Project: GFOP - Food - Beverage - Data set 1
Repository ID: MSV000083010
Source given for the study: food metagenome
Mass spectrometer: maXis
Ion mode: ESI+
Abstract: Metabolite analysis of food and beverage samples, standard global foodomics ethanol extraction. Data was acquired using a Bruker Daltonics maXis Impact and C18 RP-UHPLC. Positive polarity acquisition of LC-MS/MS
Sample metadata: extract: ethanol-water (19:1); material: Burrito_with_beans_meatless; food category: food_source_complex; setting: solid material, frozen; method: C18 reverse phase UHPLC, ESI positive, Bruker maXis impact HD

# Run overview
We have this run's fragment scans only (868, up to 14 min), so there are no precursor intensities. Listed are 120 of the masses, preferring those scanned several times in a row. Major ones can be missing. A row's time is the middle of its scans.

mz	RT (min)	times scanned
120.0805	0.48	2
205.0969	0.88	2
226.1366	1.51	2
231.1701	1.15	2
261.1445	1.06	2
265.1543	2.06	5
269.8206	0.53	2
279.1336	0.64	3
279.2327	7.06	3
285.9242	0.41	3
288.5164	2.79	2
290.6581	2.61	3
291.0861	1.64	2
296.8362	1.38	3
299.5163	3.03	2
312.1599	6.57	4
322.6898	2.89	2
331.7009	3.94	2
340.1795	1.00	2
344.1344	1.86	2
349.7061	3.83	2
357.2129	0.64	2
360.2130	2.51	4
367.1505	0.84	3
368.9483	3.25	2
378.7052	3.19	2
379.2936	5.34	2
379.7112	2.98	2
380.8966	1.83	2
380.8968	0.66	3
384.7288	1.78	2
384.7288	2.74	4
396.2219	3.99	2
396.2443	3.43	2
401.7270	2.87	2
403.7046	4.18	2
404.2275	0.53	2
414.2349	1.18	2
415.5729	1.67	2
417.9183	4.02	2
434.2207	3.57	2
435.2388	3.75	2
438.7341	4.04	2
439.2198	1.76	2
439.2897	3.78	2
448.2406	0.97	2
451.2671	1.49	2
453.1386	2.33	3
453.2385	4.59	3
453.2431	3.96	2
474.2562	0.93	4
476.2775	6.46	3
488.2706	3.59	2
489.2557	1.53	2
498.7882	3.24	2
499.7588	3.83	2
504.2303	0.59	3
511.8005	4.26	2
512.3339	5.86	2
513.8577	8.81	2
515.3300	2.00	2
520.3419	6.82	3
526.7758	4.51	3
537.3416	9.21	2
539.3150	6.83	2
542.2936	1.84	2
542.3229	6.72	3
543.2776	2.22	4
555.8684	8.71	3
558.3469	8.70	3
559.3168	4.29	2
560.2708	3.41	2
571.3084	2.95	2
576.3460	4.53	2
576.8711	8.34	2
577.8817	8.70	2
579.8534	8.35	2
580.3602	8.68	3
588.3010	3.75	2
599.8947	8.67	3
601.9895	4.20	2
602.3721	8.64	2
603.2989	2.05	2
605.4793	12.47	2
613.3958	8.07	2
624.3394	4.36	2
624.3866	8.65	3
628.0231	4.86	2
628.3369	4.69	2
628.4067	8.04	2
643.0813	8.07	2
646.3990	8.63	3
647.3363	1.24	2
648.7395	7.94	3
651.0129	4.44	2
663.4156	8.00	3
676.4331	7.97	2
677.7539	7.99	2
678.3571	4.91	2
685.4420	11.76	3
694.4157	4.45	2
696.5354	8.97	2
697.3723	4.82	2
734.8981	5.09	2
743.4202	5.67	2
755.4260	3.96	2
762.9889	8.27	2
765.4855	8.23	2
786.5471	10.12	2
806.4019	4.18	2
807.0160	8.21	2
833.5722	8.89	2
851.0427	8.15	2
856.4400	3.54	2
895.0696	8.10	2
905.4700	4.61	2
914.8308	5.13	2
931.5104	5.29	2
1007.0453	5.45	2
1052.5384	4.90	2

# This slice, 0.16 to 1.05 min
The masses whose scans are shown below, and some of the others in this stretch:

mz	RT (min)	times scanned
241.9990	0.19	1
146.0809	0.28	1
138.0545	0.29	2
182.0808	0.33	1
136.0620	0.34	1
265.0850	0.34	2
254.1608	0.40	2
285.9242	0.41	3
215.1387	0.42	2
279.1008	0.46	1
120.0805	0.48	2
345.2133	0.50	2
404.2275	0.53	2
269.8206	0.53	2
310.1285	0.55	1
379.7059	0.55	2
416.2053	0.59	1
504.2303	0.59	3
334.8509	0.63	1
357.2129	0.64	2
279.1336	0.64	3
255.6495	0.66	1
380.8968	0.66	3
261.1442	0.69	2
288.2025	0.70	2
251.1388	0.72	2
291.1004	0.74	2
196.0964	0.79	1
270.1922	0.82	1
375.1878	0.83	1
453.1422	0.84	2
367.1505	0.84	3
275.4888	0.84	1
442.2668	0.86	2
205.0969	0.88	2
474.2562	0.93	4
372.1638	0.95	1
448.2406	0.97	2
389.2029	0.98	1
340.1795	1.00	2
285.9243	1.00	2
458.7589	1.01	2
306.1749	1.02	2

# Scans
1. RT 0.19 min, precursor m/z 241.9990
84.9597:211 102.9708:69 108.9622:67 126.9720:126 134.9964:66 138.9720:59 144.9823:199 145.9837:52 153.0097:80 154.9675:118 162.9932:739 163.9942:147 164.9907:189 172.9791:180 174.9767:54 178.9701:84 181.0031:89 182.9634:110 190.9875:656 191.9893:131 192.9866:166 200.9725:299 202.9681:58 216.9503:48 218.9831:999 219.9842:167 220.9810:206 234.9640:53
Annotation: Likely inorganic or metal-containing ion.

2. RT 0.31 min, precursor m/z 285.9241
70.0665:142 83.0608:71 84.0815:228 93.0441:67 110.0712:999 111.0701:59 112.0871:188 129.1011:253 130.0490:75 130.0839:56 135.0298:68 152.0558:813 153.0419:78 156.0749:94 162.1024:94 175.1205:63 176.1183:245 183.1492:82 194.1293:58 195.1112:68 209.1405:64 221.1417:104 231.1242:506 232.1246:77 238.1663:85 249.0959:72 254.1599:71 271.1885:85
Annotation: By mass alone: 84.0815 C5H10N+, 83.0608 C4H7N2+, 70.0665 C4H8N+. Often a marker: 84.0815 (lysine or pipecolate immonium); isomers are possible.

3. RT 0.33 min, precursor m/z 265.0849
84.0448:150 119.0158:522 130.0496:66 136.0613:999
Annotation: [M+H]+ of C9H16N2O5S; best candidate, uncertain: Glutamyl-S-methylcysteine, CSCC(NC(=O)CCC(N)C(=O)O)C(=O)O. Class: Carboxylic acids and derivatives.
Peak formulas, by exact mass: 136.0613 C4H10NO4+ | 130.0496 C5H8NO3+ | 119.0158 C4H7O2S+ | 84.0448 C4H6NO+
Structure candidates for C9H16N2O5S [M+H]+, most likely first: Glutamyl-S-methylcysteine, CSCC(NC(=O)CCC(N)C(=O)O)C(=O)O: 68% | not listed: 32%

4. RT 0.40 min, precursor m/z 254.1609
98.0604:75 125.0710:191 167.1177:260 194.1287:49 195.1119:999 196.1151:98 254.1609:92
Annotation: Tentatively Verpacamide A, NC(N)=NCCCC1NC(=O)C2CCCN2C1=O or a related isomer (C11H19N5O2, [M+H]+). Class: Carboxylic acids and derivatives.
Peak formulas, by exact mass: 254.1609 C11H20N5O2+ (precursor) | 195.1119 C10H15N2O2+ (loss of CH5N3) | 194.1287 C10H16N3O+ (loss of CH4N2O) | 167.1177 C9H15N2O+ (loss of C2H5N3O) | 125.0710 C6H9N2O+ | 98.0604 C5H8NO+

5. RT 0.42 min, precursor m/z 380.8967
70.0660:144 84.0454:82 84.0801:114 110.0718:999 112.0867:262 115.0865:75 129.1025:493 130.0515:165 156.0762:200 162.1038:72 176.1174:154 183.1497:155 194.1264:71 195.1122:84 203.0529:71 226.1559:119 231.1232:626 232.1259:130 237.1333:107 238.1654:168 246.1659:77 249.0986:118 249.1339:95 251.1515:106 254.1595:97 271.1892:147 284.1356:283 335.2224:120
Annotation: By mass alone: 115.0865 C5H11N2O+, 84.0801 C5H10N+, 84.0454 C4H6NO+, 70.0660 C4H8N+.

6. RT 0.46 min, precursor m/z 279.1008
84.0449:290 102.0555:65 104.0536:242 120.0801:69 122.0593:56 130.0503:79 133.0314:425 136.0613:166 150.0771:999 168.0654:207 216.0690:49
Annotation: [M+H]+ of C10H18N2O5S; best candidate, uncertain: gamma-Glutamylmethionine, CSCCC(NC(=O)CCC(N)C(=O)O)C(=O)O. Class: Carboxylic acids and derivatives.
Peak formulas, by exact mass: 216.0690 C9H14NO3S+ (loss of CH5NO2) | 168.0654 C8H10NO3+ | 150.0771 C5H12NO4+ | 136.0613 C4H10NO4+ | 133.0314 C5H9O2S+ | 130.0503 C5H8NO3+ | 122.0593 C7H8NO+ | 120.0801 C8H10N+ | 104.0536 C4H10NS+ | 102.0555 C4H8NO2+ | 84.0449 C4H6NO+
Structure candidates for C10H18N2O5S [M+H]+, most likely first: gamma-Glutamylmethionine, CSCCC(NC(=O)CCC(N)C(=O)O)C(=O)O: 67% | not listed: 33%

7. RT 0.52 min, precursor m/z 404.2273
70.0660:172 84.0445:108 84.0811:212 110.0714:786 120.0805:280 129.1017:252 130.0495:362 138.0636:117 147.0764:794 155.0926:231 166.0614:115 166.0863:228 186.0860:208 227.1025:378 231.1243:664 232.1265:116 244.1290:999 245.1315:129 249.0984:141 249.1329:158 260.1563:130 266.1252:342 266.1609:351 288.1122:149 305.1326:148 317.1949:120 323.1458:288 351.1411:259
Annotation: By mass alone: 84.0811 C5H10N+, 70.0660 C4H8N+. Often a marker: 84.0811 (lysine or pipecolate immonium), 70.0660 (proline immonium); isomers are possible.

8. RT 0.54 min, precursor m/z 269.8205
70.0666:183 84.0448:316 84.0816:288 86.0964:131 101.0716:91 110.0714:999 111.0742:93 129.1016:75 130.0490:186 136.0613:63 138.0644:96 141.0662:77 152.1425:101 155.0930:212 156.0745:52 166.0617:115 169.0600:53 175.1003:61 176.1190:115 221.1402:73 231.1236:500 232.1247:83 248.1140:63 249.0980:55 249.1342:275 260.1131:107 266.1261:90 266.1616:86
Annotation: Not annotated.

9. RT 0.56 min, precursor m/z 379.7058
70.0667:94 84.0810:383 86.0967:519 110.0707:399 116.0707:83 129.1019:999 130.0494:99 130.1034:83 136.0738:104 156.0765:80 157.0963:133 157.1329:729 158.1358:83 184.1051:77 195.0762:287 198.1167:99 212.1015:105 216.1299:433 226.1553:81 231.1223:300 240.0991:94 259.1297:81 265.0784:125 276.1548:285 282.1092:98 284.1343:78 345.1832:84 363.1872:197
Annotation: By mass alone: 116.0707 C5H10NO2+, 86.0967 C5H12N+, 84.0810 C5H10N+, 70.0667 C4H8N+. Often a marker: 86.0967 (leucine or isoleucine immonium), 84.0810 (lysine or pipecolate immonium); isomers are possible.

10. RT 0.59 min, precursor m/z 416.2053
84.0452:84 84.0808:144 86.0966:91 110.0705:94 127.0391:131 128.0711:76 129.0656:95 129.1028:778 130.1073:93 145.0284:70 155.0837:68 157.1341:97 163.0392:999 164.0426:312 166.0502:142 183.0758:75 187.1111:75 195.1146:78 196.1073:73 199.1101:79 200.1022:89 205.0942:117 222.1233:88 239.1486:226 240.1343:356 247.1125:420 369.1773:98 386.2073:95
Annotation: By mass alone: 86.0966 C5H12N+, 84.0808 C5H10N+, 84.0452 C4H6NO+.

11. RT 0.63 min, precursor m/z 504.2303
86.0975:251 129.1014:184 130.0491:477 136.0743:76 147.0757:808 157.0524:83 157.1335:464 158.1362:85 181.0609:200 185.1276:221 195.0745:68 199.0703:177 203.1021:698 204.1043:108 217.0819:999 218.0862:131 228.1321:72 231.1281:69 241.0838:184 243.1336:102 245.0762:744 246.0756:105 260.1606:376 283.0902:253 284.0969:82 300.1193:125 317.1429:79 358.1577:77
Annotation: C20H34N5O10+; most likely C20H33N5O10 as [M+H]+. No structure assigned.
Peak formulas, by exact mass: 260.1606 C11H22N3O4+ | 245.0762 C9H13N2O6+ | 243.1336 C11H19N2O4+ | 217.0819 C8H13N2O5+ | 203.1021 C8H15N2O4+ | 199.0703 C8H11N2O4+ | 185.1276 C9H17N2O2+ | 181.0609 C8H9N2O3+ | 157.1335 C8H17N2O+ | 147.0757 C5H11N2O3+ | 136.0743 C8H10NO+ | 130.0491 C5H8NO3+ | 129.1014 C6H13N2O+ | 86.0975 C5H12N+

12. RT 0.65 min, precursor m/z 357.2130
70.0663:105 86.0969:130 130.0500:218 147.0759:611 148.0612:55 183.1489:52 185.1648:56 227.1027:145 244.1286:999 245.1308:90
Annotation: Tentatively Ile-Pro-Gln, CCC(C)C(N)C(=O)N1CCCC1C(=O)NC(CCC(N)=O)C(=O)O or a related isomer (C16H28N4O5, [M+H]+).
Peak formulas, by exact mass: 244.1286 C10H18N3O4+ | 227.1027 C10H15N2O4+ | 185.1648 C10H21N2O+ | 183.1489 C10H19N2O+ | 148.0612 C5H10NO4+ | 147.0759 C5H11N2O3+ | 130.0500 C5H8NO3+ | 86.0969 C5H12N+ | 70.0663 C4H8N+
Structure candidates for C16H28N4O5 [M+H]+, most likely first: Ile-Pro-Gln, CCC(C)C(N)C(=O)N1CCCC1C(=O)NC(CCC(N)=O)C(=O)O: 38% | Leu-Pro-Gln, CC(C)CC(N)C(=O)N1CCCC1C(=O)NC(CCC(N)=O)C(=O)O: 20% | not listed: 42%

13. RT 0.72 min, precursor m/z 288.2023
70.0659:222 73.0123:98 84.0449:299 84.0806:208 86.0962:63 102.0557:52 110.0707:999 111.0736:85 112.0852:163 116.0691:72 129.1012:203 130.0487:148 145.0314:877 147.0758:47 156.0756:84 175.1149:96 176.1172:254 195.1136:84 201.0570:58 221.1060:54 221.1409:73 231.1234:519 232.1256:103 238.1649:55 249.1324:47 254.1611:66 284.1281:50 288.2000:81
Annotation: Best ion formula, uncertain: C12H26N5O3+. This ion alone may not settle the call.
Peak formulas, by exact mass: 288.2000 C12H26N5O3+ (precursor) | 254.1611 C11H20N5O2+ | 238.1649 C11H20N5O+ | 195.1136 C10H15N2O2+ | 176.1172 C10H14N3+ | 156.0756 C6H10N3O2+ | 147.0758 C5H11N2O3+ | 130.0487 C5H8NO3+ | 129.1012 C6H13N2O+ | 112.0852 C5H10N3+ | 110.0707 C5H8N3+ | 102.0557 C4H8NO2+ | 86.0962 C5H12N+ | 84.0806 C5H10N+ | 84.0449 C4H6NO+ | 70.0659 C4H8N+

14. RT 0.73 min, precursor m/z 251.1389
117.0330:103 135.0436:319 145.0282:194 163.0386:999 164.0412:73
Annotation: [M+H]+ of C13H18N2O3, probably Caffeoyl putrescin, NCCCCNC(=O)C=Cc1ccc(O)c(O)c1. Class: Cinnamic acids and derivatives.
Peak formulas, by exact mass: 163.0386 C9H7O3+ caffeoyl acylium | 135.0436 C8H7O2+ | 117.0330 C8H5O+
Structure candidates for C13H18N2O3 [M+H]+, most likely first: Caffeoyl putrescin, NCCCCNC(=O)C=Cc1ccc(O)c(O)c1: 88% | not listed: 12%

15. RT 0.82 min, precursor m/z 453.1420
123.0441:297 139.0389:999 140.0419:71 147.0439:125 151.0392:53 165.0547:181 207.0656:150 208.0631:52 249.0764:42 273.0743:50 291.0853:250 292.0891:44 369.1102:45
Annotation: Tentatively Catechin 7-O-glucopyranoside, OCC1OC(Oc2cc(O)c3c(c2)OC(c2ccc(O)c(O)c2)C(O)C3)C(O)C(O)C1O or a related isomer (C21H24O11, [M+H]+). Class: Flavonoids.
Peak formulas, by exact mass: 291.0853 C15H15O6+ | 273.0743 C15H13O5+ | 249.0764 C13H13O5+ | 207.0656 C11H11O4+ | 165.0547 C9H9O3+ | 151.0392 C8H7O3+ | 147.0439 C9H7O2+ | 139.0389 C7H7O3+ | 123.0441 C7H7O2+
Structure candidates for C21H24O11 [M+H]+, most likely first: Catechin 7-O-glucopyranoside, OCC1OC(Oc2cc(O)c3c(c2)OC(c2ccc(O)c(O)c2)C(O)C3)C(O)C(O)C1O: 47% | Catechin-5-O-glucoside, OCC1OC(Oc2cc(O)cc3c2CC(O)C(c2ccc(O)c(O)c2)O3)C(O)C(O)C1O: 17% | Catechin 4'-O-glucopyranoside, OCC1OC(Oc2ccc(C3Oc4cc(O)cc(O)c4CC3O)cc2O)C(O)C(O)C1O: 7% | Catechin 3'-glucoside, OCC1OC(Oc2cc(C3Oc4cc(O)cc(O)c4CC3O)ccc2O)C(O)C(O)C1O: 5% | not listed: 24%

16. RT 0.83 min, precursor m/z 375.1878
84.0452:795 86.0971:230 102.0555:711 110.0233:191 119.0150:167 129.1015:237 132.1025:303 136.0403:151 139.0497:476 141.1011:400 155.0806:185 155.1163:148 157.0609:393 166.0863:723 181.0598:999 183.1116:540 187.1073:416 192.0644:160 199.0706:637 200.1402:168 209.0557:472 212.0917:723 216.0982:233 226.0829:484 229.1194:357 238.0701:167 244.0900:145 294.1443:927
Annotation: Tentatively Glu-Asn-Leu, CC(C)CC(NC(=O)C(CC(N)=O)NC(=O)C(N)CCC(=O)O)C(=O)O or a related isomer (C15H26N4O7, [M+H]+).
Peak formulas, by exact mass: 294.1443 C14H20N3O4+ | 244.0900 C9H14N3O5+ | 229.1194 C10H17N2O4+ | 226.0829 C9H12N3O4+ | 216.0982 C8H14N3O4+ | 212.0917 C10H14NO4+ | 199.0706 C8H11N2O4+ | 192.0644 C10H10NO3+ | 187.1073 C8H15N2O3+ | 183.1116 C9H15N2O2+ | 181.0598 C8H9N2O3+ | 166.0863 C9H12NO2+ | 157.0609 C6H9N2O3+ | 155.1163 C8H15N2O+ | 155.0806 C7H11N2O2+ | 141.1011 C7H13N2O+ | 139.0497 C6H7N2O2+ | 136.0403 C7H6NO2+ | 132.1025 C6H14NO2+ | 129.1015 C6H13N2O+ | 110.0233 C5H4NO2+ | 102.0555 C4H8NO2+ | 86.0971 C5H12N+ | 84.0452 C4H6NO+
Structure candidates for C15H26N4O7 [M+H]+, most likely first: Glu-Asn-Leu, CC(C)CC(NC(=O)C(CC(N)=O)NC(=O)C(N)CCC(=O)O)C(=O)O: 21% | Glu-Asn-Ile, CCC(C)C(NC(=O)C(CC(N)=O)NC(=O)C(N)CCC(=O)O)C(=O)O: 7% | not listed: 72%

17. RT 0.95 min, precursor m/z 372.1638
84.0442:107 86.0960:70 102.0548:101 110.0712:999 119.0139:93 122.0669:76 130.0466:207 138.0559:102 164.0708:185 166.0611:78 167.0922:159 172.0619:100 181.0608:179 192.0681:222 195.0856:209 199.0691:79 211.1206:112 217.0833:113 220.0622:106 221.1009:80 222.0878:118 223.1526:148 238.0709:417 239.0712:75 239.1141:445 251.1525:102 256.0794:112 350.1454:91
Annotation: By mass alone: 102.0548 C4H8NO2+, 86.0960 C5H12N+.

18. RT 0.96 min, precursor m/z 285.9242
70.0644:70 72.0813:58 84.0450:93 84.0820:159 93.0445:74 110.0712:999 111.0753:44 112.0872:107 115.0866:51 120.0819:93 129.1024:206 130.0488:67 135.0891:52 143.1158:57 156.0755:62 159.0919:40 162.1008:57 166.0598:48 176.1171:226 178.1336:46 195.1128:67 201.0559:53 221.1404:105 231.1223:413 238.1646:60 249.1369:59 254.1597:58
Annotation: By mass alone: 84.0820 C5H10N+, 84.0450 C4H6NO+, 72.0813 C4H10N+, 70.0644 C4H8N+. Often a marker: 84.0820 (lysine or pipecolate immonium); isomers are possible.

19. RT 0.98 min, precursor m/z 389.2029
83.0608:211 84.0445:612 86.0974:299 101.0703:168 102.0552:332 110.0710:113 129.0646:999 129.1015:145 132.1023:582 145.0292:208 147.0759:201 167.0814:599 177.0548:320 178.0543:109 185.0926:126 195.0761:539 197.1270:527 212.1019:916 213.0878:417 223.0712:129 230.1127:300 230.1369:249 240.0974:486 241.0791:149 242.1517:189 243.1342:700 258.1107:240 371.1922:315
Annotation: Tentatively Glu-Gln-Leu, CC(C)CC(NC(=O)C(CCC(N)=O)NC(=O)C(N)CCC(=O)O)C(=O)O or a related isomer (C16H28N4O7, [M+H]+).
Peak formulas, by exact mass: 371.1922 C16H27N4O6+ (loss of H2O) | 243.1342 C11H19N2O4+ | 240.0974 C10H14N3O4+ | 230.1369 C11H20NO4+ | 230.1127 C9H16N3O4+ | 213.0878 C9H13N2O4+ | 212.1019 C9H14N3O3+ | 197.1270 C10H17N2O2+ | 195.0761 C9H11N2O3+ | 185.0926 C8H13N2O3+ | 177.0548 C10H9O3+ | 167.0814 C8H11N2O2+ | 147.0759 C5H11N2O3+ | 145.0292 C9H5O2+ | 132.1023 C6H14NO2+ | 129.1015 C6H13N2O+ | 129.0646 C5H9N2O2+ | 110.0710 C5H8N3+ | 102.0552 C4H8NO2+ | 101.0703 C4H9N2O+ | 86.0974 C5H12N+ | 84.0445 C4H6NO+ | 83.0608 C4H7N2+
Structure candidates for C16H28N4O7 [M+H]+, most likely first: Glu-Gln-Leu, CC(C)CC(NC(=O)C(CCC(N)=O)NC(=O)C(N)CCC(=O)O)C(=O)O: 24% | Glu-Gln-Ile, CCC(C)C(NC(=O)C(CCC(N)=O)NC(=O)C(N)CCC(=O)O)C(=O)O: 6% | Gln-Glu-Leu, CC(C)CC(NC(=O)C(CCC(=O)O)NC(=O)C(N)CCC(N)=O)C(=O)O: 3% | not listed: 67%

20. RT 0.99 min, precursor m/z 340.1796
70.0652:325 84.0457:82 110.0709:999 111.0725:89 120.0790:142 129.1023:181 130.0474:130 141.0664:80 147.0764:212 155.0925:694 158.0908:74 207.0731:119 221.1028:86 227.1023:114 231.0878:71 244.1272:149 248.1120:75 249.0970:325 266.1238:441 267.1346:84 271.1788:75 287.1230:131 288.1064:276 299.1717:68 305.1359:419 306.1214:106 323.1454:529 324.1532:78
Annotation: By mass alone: 84.0457 C4H6NO+, 70.0652 C4H8N+. Often a marker: 70.0652 (proline immonium); isomers are possible.

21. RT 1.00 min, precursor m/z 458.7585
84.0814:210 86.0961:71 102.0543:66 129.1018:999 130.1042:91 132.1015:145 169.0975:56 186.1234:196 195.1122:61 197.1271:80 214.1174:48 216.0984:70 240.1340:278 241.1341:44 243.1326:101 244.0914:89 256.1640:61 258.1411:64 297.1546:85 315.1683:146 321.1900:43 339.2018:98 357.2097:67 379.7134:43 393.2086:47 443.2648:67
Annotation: By mass alone: 102.0543 C4H8NO2+, 86.0961 C5H12N+, 84.0814 C5H10N+. Often a marker: 84.0814 (lysine or pipecolate immonium); isomers are possible.

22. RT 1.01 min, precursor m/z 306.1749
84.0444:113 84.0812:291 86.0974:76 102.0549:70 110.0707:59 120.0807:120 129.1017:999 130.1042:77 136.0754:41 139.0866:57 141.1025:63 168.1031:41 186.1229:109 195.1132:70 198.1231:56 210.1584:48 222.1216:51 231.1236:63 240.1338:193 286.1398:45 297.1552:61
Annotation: By mass alone: 102.0549 C4H8NO2+, 86.0974 C5H12N+, 84.0812 C5H10N+. Often a marker: 84.0812 (lysine or pipecolate immonium); isomers are possible.

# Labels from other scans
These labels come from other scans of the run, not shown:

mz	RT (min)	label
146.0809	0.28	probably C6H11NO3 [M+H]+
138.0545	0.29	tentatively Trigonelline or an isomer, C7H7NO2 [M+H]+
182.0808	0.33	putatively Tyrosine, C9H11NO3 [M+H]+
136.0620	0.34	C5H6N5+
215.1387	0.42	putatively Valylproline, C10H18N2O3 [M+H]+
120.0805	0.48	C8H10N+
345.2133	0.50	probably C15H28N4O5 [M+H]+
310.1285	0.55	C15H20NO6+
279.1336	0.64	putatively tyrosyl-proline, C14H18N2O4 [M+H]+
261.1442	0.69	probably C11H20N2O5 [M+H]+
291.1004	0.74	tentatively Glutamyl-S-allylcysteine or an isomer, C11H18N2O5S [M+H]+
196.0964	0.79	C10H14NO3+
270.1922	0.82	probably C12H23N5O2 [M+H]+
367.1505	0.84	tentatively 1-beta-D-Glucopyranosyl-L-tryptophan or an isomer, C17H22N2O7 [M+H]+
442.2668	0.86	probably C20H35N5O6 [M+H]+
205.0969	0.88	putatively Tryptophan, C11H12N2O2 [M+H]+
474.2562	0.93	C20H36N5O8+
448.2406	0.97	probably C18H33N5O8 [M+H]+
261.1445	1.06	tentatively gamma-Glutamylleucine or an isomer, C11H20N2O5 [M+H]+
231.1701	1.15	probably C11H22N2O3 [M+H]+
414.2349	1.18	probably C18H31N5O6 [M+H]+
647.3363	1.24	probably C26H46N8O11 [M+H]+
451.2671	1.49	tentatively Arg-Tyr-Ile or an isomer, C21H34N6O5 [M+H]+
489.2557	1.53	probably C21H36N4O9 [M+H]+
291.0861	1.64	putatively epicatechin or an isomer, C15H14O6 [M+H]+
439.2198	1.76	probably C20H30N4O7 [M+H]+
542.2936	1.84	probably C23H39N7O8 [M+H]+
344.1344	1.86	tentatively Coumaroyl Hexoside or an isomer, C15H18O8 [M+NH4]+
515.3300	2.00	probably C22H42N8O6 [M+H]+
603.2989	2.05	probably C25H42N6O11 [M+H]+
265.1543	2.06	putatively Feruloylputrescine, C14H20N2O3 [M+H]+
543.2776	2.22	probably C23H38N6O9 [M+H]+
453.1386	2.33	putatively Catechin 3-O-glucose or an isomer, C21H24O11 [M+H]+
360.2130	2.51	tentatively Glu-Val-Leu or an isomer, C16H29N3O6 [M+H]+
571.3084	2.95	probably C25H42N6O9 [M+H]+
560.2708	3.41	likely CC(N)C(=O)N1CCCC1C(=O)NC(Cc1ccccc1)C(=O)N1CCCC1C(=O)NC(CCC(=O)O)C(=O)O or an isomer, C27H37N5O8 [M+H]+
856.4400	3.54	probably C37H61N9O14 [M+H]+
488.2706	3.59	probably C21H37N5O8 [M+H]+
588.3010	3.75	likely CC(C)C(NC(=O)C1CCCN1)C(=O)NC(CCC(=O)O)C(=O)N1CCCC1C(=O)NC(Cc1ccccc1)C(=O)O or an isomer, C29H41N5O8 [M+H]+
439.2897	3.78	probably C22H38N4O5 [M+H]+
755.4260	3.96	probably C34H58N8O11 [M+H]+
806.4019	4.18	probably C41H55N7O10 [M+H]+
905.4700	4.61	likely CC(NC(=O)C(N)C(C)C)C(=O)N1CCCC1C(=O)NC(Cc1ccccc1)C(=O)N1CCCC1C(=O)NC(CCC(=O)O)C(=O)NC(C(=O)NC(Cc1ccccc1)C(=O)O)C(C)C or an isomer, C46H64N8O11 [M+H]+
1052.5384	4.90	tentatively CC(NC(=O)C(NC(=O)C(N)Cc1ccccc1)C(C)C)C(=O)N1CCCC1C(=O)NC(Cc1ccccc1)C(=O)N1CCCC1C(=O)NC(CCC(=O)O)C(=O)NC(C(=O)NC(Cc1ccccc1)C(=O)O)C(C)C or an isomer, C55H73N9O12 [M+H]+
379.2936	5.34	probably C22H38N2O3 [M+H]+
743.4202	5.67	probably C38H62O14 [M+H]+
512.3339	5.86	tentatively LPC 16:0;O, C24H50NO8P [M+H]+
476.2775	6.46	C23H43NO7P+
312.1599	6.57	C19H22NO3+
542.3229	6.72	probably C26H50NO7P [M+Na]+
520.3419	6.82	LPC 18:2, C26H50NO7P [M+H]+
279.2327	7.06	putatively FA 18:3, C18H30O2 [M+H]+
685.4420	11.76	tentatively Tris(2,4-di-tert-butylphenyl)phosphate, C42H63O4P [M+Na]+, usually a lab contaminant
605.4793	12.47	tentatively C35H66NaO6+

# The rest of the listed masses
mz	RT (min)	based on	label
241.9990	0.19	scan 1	probably an inorganic or metal-containing ion
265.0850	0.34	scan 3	tentatively Glutamyl-S-methylcysteine, C9H16N2O5S [M+H]+
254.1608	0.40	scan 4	tentatively Verpacamide A or an isomer, C11H19N5O2 [M+H]+
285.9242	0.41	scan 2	not assigned
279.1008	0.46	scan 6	tentatively gamma-Glutamylmethionine, C10H18N2O5S [M+H]+
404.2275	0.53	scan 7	not assigned
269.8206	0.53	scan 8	not assigned
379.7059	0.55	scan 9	not assigned
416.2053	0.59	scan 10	not assigned
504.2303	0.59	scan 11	probably C20H33N5O10 [M+H]+
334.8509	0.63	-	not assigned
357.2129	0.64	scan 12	tentatively Ile-Pro-Gln or an isomer, C16H28N4O5 [M+H]+
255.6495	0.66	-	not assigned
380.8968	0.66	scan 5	not assigned
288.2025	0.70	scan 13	tentatively C12H26N5O3+
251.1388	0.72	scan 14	likely Caffeoyl putrescin, C13H18N2O3 [M+H]+
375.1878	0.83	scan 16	tentatively Glu-Asn-Leu or an isomer, C15H26N4O7 [M+H]+
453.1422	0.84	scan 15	tentatively Catechin 7-O-glucopyranoside or an isomer, C21H24O11 [M+H]+
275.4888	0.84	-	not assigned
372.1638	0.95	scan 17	not assigned
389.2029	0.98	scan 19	tentatively Glu-Gln-Leu or an isomer, C16H28N4O7 [M+H]+
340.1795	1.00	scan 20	not assigned
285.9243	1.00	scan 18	not assigned
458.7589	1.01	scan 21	not assigned
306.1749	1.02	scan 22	not assigned
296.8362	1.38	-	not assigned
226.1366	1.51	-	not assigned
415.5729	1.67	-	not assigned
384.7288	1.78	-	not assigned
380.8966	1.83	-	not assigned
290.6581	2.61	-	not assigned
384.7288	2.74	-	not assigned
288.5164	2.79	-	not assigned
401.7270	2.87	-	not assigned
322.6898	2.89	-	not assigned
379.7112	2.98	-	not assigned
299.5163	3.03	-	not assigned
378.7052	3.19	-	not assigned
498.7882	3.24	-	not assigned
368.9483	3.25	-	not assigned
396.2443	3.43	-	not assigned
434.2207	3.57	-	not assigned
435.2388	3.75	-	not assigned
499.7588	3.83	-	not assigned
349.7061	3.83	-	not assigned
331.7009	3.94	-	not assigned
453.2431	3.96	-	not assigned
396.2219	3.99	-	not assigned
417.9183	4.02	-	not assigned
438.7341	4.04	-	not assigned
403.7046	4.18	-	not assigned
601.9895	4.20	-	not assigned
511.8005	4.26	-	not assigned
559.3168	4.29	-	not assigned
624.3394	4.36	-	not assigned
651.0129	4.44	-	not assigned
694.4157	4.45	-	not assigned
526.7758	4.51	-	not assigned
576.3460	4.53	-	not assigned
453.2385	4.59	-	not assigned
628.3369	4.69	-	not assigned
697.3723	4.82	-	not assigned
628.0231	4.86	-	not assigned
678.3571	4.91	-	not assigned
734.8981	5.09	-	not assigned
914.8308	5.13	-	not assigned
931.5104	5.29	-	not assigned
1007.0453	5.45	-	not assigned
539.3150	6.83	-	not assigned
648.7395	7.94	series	probably an ethoxylated polymer, one of a series 44.026 Da apart in neutral mass
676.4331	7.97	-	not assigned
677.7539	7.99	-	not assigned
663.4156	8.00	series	probably an ethoxylated polymer, one of a series 44.026 Da apart in neutral mass
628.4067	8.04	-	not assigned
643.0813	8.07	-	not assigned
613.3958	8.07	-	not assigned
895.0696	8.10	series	probably an ethoxylated polymer, one of a series 44.026 Da apart in neutral mass
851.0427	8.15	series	probably an ethoxylated polymer, one of a series 44.026 Da apart in neutral mass
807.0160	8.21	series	probably an ethoxylated polymer, one of a series 44.026 Da apart in neutral mass
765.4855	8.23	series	probably an ethoxylated polymer, one of a series 44.026 Da apart in neutral mass
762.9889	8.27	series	probably an ethoxylated polymer, one of a series 44.026 Da apart in neutral mass
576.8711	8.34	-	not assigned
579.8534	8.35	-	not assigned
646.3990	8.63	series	probably an ethoxylated polymer, one of a series 44.026 Da apart in neutral mass
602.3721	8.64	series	probably an ethoxylated polymer, one of a series 44.026 Da apart in neutral mass
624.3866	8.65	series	probably an ethoxylated polymer, one of a series 44.026 Da apart in neutral mass
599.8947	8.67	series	probably an ethoxylated polymer, one of a series 44.026 Da apart in neutral mass
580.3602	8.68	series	probably an ethoxylated polymer, one of a series 44.026 Da apart in neutral mass
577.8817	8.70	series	probably an ethoxylated polymer, one of a series 44.026 Da apart in neutral mass
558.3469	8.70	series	probably an ethoxylated polymer, one of a series 44.026 Da apart in neutral mass
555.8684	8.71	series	probably an ethoxylated polymer, one of a series 44.026 Da apart in neutral mass
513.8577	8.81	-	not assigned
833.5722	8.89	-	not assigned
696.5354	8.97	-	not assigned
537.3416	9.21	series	probably an ethoxylated polymer, one of a series 44.026 Da apart in neutral mass
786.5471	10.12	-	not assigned